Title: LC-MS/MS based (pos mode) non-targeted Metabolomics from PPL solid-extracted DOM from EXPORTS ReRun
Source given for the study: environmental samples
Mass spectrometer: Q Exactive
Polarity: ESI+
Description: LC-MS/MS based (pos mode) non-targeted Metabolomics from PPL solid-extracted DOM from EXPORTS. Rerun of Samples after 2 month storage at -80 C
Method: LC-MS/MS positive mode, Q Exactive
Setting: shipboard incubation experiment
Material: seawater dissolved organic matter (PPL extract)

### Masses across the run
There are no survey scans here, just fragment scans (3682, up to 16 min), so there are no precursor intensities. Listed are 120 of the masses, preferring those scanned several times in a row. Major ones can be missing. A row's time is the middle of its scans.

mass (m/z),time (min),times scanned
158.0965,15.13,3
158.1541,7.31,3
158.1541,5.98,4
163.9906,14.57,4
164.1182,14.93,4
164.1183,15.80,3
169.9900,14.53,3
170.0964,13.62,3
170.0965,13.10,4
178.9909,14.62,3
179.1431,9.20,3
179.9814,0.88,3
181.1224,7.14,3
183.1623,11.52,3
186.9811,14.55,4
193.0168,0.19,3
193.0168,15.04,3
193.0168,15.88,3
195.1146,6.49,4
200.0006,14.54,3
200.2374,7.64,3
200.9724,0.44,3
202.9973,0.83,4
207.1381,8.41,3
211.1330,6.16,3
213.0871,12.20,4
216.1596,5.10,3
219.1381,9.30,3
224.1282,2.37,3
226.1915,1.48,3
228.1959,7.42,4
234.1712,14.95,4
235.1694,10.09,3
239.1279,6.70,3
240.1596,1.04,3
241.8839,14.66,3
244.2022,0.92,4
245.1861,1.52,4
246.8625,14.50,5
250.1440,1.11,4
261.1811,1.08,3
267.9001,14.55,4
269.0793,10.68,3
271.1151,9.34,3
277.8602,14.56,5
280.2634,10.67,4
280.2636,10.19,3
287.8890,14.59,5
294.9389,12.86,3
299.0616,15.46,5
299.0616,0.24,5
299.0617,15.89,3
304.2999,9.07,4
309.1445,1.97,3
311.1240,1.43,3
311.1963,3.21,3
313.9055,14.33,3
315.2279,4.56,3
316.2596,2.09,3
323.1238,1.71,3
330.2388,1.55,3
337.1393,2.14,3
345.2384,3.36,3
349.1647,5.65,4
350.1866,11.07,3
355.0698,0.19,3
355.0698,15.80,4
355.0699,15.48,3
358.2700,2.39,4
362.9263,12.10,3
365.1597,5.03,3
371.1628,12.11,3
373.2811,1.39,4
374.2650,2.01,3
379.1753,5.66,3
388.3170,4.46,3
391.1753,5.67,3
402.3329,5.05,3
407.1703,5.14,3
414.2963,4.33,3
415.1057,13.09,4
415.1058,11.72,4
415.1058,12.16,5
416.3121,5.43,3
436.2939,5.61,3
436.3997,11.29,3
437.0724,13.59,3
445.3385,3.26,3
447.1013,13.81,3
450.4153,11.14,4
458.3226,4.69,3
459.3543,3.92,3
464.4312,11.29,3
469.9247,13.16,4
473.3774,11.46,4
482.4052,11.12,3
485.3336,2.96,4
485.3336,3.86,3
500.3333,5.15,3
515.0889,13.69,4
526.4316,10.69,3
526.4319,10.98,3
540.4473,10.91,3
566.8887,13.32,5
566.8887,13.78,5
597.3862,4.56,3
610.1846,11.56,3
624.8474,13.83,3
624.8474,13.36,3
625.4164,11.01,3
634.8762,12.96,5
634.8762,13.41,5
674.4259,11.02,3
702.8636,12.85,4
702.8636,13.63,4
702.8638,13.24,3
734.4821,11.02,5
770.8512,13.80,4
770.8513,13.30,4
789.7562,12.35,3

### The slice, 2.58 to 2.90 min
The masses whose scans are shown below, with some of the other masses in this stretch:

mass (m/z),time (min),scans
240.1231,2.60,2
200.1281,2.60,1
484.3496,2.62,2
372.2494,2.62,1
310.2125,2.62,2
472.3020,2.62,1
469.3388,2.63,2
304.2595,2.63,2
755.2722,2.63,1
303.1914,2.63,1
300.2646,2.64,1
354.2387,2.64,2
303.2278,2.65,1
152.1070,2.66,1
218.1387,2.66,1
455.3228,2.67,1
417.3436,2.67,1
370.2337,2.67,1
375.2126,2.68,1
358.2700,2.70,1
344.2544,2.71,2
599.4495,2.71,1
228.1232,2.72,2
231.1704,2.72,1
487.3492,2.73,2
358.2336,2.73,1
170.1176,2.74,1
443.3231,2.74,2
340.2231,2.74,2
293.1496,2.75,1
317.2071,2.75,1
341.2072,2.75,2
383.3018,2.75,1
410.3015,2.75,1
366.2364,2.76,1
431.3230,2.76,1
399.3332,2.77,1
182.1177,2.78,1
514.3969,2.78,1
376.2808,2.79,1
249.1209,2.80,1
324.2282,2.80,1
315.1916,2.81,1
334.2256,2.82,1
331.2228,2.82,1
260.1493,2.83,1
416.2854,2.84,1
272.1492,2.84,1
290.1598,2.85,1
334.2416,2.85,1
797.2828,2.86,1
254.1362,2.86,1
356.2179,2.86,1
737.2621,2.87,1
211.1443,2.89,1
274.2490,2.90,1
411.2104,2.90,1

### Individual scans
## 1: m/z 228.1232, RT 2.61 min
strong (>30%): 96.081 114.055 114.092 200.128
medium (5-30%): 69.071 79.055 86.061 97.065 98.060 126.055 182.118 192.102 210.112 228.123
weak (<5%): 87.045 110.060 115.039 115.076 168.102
The ion is C11H18NO4+. Class: Fatty Acyls.
Peak assignments: 69.071 = C5H9+; 79.055 = C6H7+; 86.061 = C4H8NO+; 96.081 = C6H10N+; 97.065 = C6H9O+; 98.060 = C5H8NO+; 114.055 = C5H8NO2+; 114.092 = C6H12NO+; 115.076 = C6H11O2+; 126.055 = C6H8NO2+; 182.118 = C10H16NO2+ (loss of CH2O2); 192.102 = C11H14NO2+ (loss of 2 H2O); 200.128 = C10H18NO3+ (loss of CO); 210.112 = C11H16NO3+ (loss of H2O); 228.123 = precursor

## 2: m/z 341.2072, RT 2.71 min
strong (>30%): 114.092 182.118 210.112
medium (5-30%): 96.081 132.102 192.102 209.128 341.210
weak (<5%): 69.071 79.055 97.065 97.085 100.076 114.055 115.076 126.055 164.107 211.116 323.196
Likely formula C17H28N2O5 ([M+H]+, ion C17H29N2O5+).
Peak assignments: 69.071 = C5H9+; 96.081 = C6H10N+; 114.055 = C5H8NO2+; 114.092 = C6H12NO+; 132.102 = C6H14NO2+; 182.118 = C10H16NO2+; 192.102 = C11H14NO2+; 209.128 = C11H17N2O2+; 210.112 = C11H16NO3+; 341.210 = precursor

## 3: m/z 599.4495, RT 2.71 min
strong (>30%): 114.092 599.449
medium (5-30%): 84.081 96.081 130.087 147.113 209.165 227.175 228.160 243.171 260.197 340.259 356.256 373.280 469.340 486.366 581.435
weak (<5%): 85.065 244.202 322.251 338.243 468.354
Ion formula probably C30H59N6O6+.
Peak assignments: 84.081 = C5H10N+; 85.065 = C5H9O+; 96.081 = C6H10N+; 114.092 = C6H12NO+; 130.087 = C6H12NO2+; 147.113 = C6H15N2O2+; 209.165 = C12H21N2O+; 227.175 = C12H23N2O2+; 228.160 = C12H22NO3+; 243.171 = C12H23N2O3+; 244.202 = C12H26N3O2+; 340.259 = C16H32N6O2+•; 356.256 = C18H34N3O4+; 469.340 = C24H45N4O5+; 486.366 = C24H48N5O5+; 599.449 = precursor

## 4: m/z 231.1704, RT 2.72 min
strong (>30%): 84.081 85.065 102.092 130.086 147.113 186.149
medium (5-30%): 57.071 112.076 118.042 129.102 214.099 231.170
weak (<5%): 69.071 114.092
Likely formula C11H22N2O3 ([M+H]+, ion C11H23N2O3+).
Peak assignments: 57.071 = C4H9+; 84.081 = C5H10N+; 85.065 = C5H9O+; 102.092 = C5H12NO+; 112.076 = C6H10NO+; 114.092 = C6H12NO+; 129.102 = C6H13N2O+; 130.086 = C6H12NO2+; 147.113 = C6H15N2O2+ (loss of C5H8O); 186.149 = C10H20NO2+ (loss of CH3NO); 231.170 = precursor

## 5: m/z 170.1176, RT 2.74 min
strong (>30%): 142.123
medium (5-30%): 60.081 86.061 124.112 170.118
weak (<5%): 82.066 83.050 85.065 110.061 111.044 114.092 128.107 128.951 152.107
The ion is C9H16NO2+. Class: Fatty Acyls.
Peak assignments: 60.081 = C3H10N+; 86.061 = C4H8NO+ (loss of C5H8O); 114.092 = C6H12NO+ (loss of C3H4O); 124.112 = C8H14N+ (loss of CH2O2); 142.123 = C8H16NO+ (loss of CO); 152.107 = C9H14NO+ (loss of H2O); 170.118 = precursor

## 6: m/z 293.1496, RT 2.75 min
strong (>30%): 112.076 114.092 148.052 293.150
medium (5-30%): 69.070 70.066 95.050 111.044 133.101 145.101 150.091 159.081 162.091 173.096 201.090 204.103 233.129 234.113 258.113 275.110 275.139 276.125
Likely formula C15H20N2O4 ([M+H]+, ion C15H21N2O4+).
Peak assignments: 69.070 = C5H9+; 70.066 = C4H8N+; 95.050 = C6H7O+; 111.044 = C6H7O2+; 112.076 = C6H10NO+; 114.092 = C6H12NO+; 133.101 = C10H13+; 145.101 = C11H13+; 148.052 = C9H8O2+•; 150.091 = C9H12NO+; 159.081 = C11H11O+; 162.091 = C10H12NO+; 173.096 = C12H13O+; 204.103 = C12H14NO2+ (loss of C3H7NO2); 233.129 = C13H17N2O2+ (loss of C2H4O2); 234.113 = C13H16NO3+ (loss of C2H5NO); 258.113 = C15H16NO3+ (loss of H2O + NH3); 276.125 = C15H18NO4+ (loss of NH3); 293.150 = precursor

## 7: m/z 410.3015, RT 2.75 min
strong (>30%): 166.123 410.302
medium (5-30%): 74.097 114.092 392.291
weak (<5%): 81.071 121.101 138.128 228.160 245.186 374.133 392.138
The ion is C22H40N3O4+.
Peak assignments: 74.097 = C4H12N+; 114.092 = C6H12NO+; 166.123 = C10H16NO+; 392.291 = C22H38N3O3+ (loss of H2O); 410.302 = precursor

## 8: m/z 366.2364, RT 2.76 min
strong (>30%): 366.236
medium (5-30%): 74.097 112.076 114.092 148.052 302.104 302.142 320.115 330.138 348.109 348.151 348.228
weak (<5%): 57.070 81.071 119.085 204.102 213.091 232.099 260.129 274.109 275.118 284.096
The ion is C17H33N3NaO4+. Another ion of the same compound would help confirm this.

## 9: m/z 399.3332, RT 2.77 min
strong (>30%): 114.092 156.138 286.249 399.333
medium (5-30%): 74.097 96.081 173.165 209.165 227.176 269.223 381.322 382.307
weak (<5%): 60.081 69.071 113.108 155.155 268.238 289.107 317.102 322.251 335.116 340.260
Likely formula C21H42N4O3 ([M+H]+, ion C21H43N4O3+).
Peak assignments: 60.081 = C3H10N+; 74.097 = C4H12N+; 96.081 = C6H10N+; 113.108 = C6H13N2+; 114.092 = C6H12NO+; 155.155 = C9H19N2+; 156.138 = C9H18NO+; 173.165 = C9H21N2O+; 209.165 = C12H21N2O+; 227.176 = C12H23N2O2+; 268.238 = C15H30N3O+; 269.223 = C15H29N2O2+; 286.249 = C15H32N3O2+; 340.260 = C18H34N3O3+ (loss of C3H9N); 382.307 = C21H40N3O3+ (loss of NH3); 399.333 = precursor

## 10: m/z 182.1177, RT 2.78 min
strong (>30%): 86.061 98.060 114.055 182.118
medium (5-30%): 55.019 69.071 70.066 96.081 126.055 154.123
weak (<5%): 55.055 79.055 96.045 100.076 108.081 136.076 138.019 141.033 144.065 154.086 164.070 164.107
The ion is C10H16NO2+.
Peak assignments: 55.019 = C3H3O+; 69.071 = C5H9+; 70.066 = C4H8N+; 86.061 = C4H8NO+ (loss of C6H8O); 96.081 = C6H10N+ (loss of C4H6O2); 98.060 = C5H8NO+ (loss of C5H8O); 114.055 = C5H8NO2+ (loss of C5H8); 126.055 = C6H8NO2+ (loss of C4H8); 136.076 = C8H10NO+ (loss of C2H6O); 154.123 = C9H16NO+ (loss of CO); 164.107 = C10H14NO+ (loss of H2O); 182.118 = precursor

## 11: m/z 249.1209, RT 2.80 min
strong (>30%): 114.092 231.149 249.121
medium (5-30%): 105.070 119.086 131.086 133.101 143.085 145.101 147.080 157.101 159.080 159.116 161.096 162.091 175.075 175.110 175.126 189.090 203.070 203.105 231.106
Small ions: 119.086 C9H11+, 114.092 C6H12NO+, 105.070 C8H9+.

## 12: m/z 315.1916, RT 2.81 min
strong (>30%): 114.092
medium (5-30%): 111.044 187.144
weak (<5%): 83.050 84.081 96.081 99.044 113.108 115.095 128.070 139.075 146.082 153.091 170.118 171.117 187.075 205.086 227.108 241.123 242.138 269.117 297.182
Likely formula C15H26N2O5 ([M+H]+, ion C15H27N2O5+).
Peak assignments: 111.044 = C6H7O2+; 114.092 = C6H12NO+; 146.082 = C6H12NO3+; 187.144 = C9H19N2O2+

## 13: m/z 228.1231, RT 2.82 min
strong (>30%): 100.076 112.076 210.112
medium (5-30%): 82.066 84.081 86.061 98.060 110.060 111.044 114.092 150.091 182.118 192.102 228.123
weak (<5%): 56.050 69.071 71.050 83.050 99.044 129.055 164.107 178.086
The ion is C11H18NO4+.
Peak assignments: 69.071 = C5H9+; 71.050 = C4H7O+; 82.066 = C5H8N+; 84.081 = C5H10N+; 86.061 = C4H8NO+; 98.060 = C5H8NO+; 100.076 = C5H10NO+; 110.060 = C6H8NO+; 111.044 = C6H7O2+; 112.076 = C6H10NO+; 114.092 = C6H12NO+; 150.091 = C9H12NO+ (loss of C2H6O3); 164.107 = C10H14NO+ (loss of CH2O2 + H2O); 182.118 = C10H16NO2+ (loss of CH2O2); 192.102 = C11H14NO2+ (loss of 2 H2O); 210.112 = C11H16NO3+ (loss of H2O); 228.123 = precursor

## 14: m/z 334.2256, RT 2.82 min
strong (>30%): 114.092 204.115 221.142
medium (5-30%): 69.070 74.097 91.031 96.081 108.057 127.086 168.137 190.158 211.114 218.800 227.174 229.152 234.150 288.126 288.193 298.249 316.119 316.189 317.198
Neutral losses: HCl to 298.249. Small ions: 114.092 C6H12NO+, 96.081 C6H10N+, 74.097 C4H12N+, 69.070 C5H9+.

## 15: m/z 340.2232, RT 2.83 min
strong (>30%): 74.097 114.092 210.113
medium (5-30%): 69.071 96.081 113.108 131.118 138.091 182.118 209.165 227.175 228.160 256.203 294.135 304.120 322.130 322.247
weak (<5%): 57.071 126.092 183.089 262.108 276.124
[M+H]+ of C17H29N3O4; a weak lead is 6-[6-[[(Z)-4-oxopent-2-enoyl]amino]hexanoylamino]hexanamide, CC(=O)C=CC(=O)NCCCCCC(=O)NCCCCCC(N)=O or something close to it.
Chance of each structure for C17H29N3O4 [M+H]+: 39% 6-[6-[[(Z)-4-oxopent-2-enoyl]amino]hexanoylamino]hexanamide, CC(=O)C=CC(=O)NCCCCCC(=O)NCCCCCC(N)=O; 61% other
Peak assignments: 57.071 = C4H9+; 69.071 = C5H9+; 74.097 = C4H12N+; 96.081 = C6H10N+; 113.108 = C6H13N2+; 114.092 = C6H12NO+; 131.118 = C6H15N2O+; 138.091 = C8H12NO+; 182.118 = C10H16NO2+; 209.165 = C12H21N2O+; 210.113 = C11H16NO3+; 227.175 = C12H23N2O2+; 228.160 = C12H22NO3+; 256.203 = C13H26N3O2+ (loss of C4H4O2)

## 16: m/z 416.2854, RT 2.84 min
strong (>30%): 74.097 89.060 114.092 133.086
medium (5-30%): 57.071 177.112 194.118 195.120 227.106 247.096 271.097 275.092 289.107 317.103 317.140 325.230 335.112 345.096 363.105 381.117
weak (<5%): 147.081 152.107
Ion formula probably C18H42NO9+.
Peak assignments: 57.071 = C4H9+; 89.060 = C4H9O2+; 133.086 = C6H13O3+; 147.081 = C10H11O+; 152.107 = C9H14NO+; 177.112 = C8H17O4+; 194.118 = C11H16NO2+

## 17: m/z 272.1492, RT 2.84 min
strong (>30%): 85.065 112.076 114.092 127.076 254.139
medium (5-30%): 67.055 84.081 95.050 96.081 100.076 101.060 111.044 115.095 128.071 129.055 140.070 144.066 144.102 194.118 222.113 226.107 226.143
The ion is C13H22NO5+.
Peak assignments: 67.055 = C5H7+; 84.081 = C5H10N+; 85.065 = C5H9O+; 95.050 = C6H7O+; 96.081 = C6H10N+; 100.076 = C5H10NO+; 101.060 = C5H9O2+; 111.044 = C6H7O2+; 112.076 = C6H10NO+; 114.092 = C6H12NO+; 127.076 = C7H11O2+; 128.071 = C6H10NO2+; 129.055 = C6H9O3+; 140.070 = C7H10NO2+; 144.066 = C6H10NO3+; 144.102 = C7H14NO2+; 194.118 = C11H16NO2+ (loss of C2H6O3); 222.113 = C12H16NO3+; 226.107 = C11H16NO4+ (loss of C2H6O); 254.139 = C13H20NO4+ (loss of H2O)

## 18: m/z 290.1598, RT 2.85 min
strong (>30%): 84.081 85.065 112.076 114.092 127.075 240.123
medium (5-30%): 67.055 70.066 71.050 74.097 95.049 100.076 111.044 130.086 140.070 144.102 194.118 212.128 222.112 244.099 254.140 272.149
Likely formula C13H23NO6 ([M+H]+, ion C13H24NO6+).
Peak assignments: 67.055 = C5H7+; 70.066 = C4H8N+; 71.050 = C4H7O+; 74.097 = C4H12N+; 84.081 = C5H10N+; 85.065 = C5H9O+; 95.049 = C6H7O+; 100.076 = C5H10NO+; 111.044 = C6H7O2+; 112.076 = C6H10NO+; 114.092 = C6H12NO+; 127.075 = C7H11O2+; 130.086 = C6H12NO2+; 144.102 = C7H14NO2+; 194.118 = C11H16NO2+; 212.128 = C11H18NO3+ (loss of C2H6O3); 240.123 = C12H18NO4+; 254.140 = C13H20NO4+ (loss of 2 H2O)

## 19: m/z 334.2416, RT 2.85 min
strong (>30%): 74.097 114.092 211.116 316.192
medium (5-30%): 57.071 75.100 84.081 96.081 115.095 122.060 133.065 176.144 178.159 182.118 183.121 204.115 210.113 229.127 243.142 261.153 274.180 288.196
Small ions: 133.065 C9H9O+, 122.060 C7H8NO+, 114.092 C6H12NO+, 96.081 C6H10N+, 84.081 C5H10N+, 74.097 C4H12N+.

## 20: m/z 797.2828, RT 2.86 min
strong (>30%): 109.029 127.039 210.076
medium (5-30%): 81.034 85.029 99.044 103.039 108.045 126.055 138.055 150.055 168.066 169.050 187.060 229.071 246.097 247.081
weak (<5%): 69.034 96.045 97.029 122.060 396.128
Ion formula probably C32H49N2O21+.
Peak assignments: 69.034 = C4H5O+; 81.034 = C5H5O+; 85.029 = C4H5O2+; 97.029 = C5H5O2+; 99.044 = C5H7O2+; 103.039 = C4H7O3+; 108.045 = C6H6NO+; 109.029 = C6H5O2+; 126.055 = C6H8NO2+; 127.039 = C6H7O3+; 138.055 = C7H8NO2+; 150.055 = C8H8NO2+; 168.066 = C8H10NO3+; 169.050 = C8H9O4+; 187.060 = C8H11O5+; 210.076 = C10H12NO4+; 229.071 = C10H13O6+; 246.097 = C10H16NO6+; 247.081 = C10H15O7+

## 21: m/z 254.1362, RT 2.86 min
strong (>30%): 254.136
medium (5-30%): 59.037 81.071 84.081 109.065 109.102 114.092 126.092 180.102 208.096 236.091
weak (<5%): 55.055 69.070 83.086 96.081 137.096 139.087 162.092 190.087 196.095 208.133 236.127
Likely formula C11H21NO4 ([M+Na]+, ion C11H21NNaO4+). Another ion of the same compound would help confirm this.
Peak assignments: 55.055 = C4H7+; 69.070 = C5H9+; 81.071 = C6H9+; 83.086 = C6H11+; 84.081 = C5H10N+; 96.081 = C6H10N+; 109.065 = C7H9O+; 109.102 = C8H13+; 114.092 = C6H12NO+; 126.092 = C7H12NO+; 137.096 = C9H13O+; 162.092 = C10H12NO+; 180.102 = C10H14NO2+; 196.095 = C8H15NNaO3+ (loss of C3H6O); 236.127 = C11H19NNaO3+ (loss of H2O); 254.136 = precursor

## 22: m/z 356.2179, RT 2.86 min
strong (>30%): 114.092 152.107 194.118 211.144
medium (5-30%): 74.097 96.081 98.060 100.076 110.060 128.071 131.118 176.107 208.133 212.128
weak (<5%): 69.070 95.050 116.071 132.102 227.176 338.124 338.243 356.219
The ion is C17H30N3O5+. Another ion of the same compound would help confirm this.
Peak assignments: 74.097 = C4H12N+; 95.050 = C6H7O+; 96.081 = C6H10N+; 98.060 = C5H8NO+; 100.076 = C5H10NO+; 110.060 = C6H8NO+; 114.092 = C6H12NO+; 128.071 = C6H10NO2+; 131.118 = C6H15N2O+; 132.102 = C6H14NO2+; 152.107 = C9H14NO+; 176.107 = C11H14NO+; 194.118 = C11H16NO2+; 208.133 = C12H18NO2+; 211.144 = C11H19N2O2+; 212.128 = C11H18NO3+; 227.176 = C12H23N2O2+; 356.219 = precursor

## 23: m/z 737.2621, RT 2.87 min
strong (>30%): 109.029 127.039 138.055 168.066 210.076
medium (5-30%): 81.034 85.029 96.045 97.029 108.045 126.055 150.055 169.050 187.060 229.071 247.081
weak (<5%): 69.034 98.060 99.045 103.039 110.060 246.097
Small ions: 168.066 C8H10NO3+, 150.055 C8H8NO2+, 138.055 C7H8NO2+, 127.039 C6H7O3+, 126.055 C6H8NO2+, 109.029 C6H5O2+, 108.045 C6H6NO+, 97.029 C5H5O2+, 96.045 C5H6NO+, 85.029 C4H5O2+, 81.034 C5H5O+.

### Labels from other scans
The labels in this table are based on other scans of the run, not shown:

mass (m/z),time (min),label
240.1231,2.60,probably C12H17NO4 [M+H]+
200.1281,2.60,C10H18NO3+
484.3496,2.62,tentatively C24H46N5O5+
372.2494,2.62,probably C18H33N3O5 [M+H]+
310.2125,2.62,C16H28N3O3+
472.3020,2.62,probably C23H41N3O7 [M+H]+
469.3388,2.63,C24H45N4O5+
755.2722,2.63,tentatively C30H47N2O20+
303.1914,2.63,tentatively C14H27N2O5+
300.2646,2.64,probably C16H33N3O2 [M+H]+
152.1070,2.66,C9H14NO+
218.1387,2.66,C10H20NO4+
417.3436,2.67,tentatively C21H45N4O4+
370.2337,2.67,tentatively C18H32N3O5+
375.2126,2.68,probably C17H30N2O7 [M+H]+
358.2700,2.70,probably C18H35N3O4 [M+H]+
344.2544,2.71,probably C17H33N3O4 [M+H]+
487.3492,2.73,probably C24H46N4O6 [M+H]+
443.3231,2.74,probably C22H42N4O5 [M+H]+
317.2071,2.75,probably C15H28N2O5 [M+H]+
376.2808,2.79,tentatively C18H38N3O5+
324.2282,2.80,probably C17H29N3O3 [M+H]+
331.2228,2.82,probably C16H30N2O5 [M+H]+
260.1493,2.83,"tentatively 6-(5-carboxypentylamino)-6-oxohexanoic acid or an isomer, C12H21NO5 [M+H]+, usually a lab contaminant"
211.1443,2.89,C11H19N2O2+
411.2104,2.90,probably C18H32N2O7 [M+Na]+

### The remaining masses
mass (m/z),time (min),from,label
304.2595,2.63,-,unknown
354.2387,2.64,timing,probably [M+H-H2O]+ of the molecule that gives 372.2494 (C18H33N3O5)
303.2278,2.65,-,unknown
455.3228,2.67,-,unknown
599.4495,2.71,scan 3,tentatively C30H59N6O6+
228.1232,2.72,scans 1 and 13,C11H18NO4+
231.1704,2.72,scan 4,probably C11H22N2O3 [M+H]+
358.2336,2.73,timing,probably [M+NH4]+ of the molecule that gives 341.2072 (C17H28N2O5)
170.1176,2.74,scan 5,C9H16NO2+
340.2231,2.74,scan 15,"tentatively 6-[6-[[(Z)-4-oxopent-2-enoyl]amino]hexanoylamino]hexanamide or an isomer, C17H29N3O4 [M+H]+"
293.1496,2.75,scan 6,probably C15H20N2O4 [M+H]+
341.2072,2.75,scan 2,probably C17H28N2O5 [M+H]+
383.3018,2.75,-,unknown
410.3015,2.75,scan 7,C22H40N3O4+
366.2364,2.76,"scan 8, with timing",probably [M+Na]+ of the molecule that gives 344.2544 (C17H33N3O4)
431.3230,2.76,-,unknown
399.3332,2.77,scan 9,probably C21H42N4O3 [M+H]+
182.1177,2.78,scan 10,C10H16NO2+
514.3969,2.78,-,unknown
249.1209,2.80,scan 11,unknown
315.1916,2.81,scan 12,probably C15H26N2O5 [M+H]+
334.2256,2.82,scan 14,unknown
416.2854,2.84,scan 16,tentatively C18H42NO9+
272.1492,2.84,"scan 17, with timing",probably [M+H-H2O]+ of the molecule that gives 290.1598 (C13H23NO6)
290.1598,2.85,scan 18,probably C13H23NO6 [M+H]+
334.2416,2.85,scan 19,unknown
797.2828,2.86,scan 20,tentatively C32H49N2O21+
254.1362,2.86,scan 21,probably C11H21NO4 [M+Na]+
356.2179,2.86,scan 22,probably C17H30N3O5+
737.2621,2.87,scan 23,unknown
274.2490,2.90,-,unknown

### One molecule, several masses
- At 2.62 min, 2 masses probably come from one molecule, C18H33N3O5: 372.2494 [M+H]+ and 354.2387 [M+H-H2O]+.
- At 2.71 min, 2 masses probably come from one molecule, C17H33N3O4: 344.2544 [M+H]+ and 366.2364 [M+Na]+.
- At 2.75 min, 2 masses probably come from one molecule, C17H28N2O5: 341.2072 [M+H]+ and 358.2336 [M+NH4]+.
- At 2.85 min, 2 masses probably come from one molecule, C13H23NO6: 290.1598 [M+H]+ and 272.1492 [M+H-H2O]+.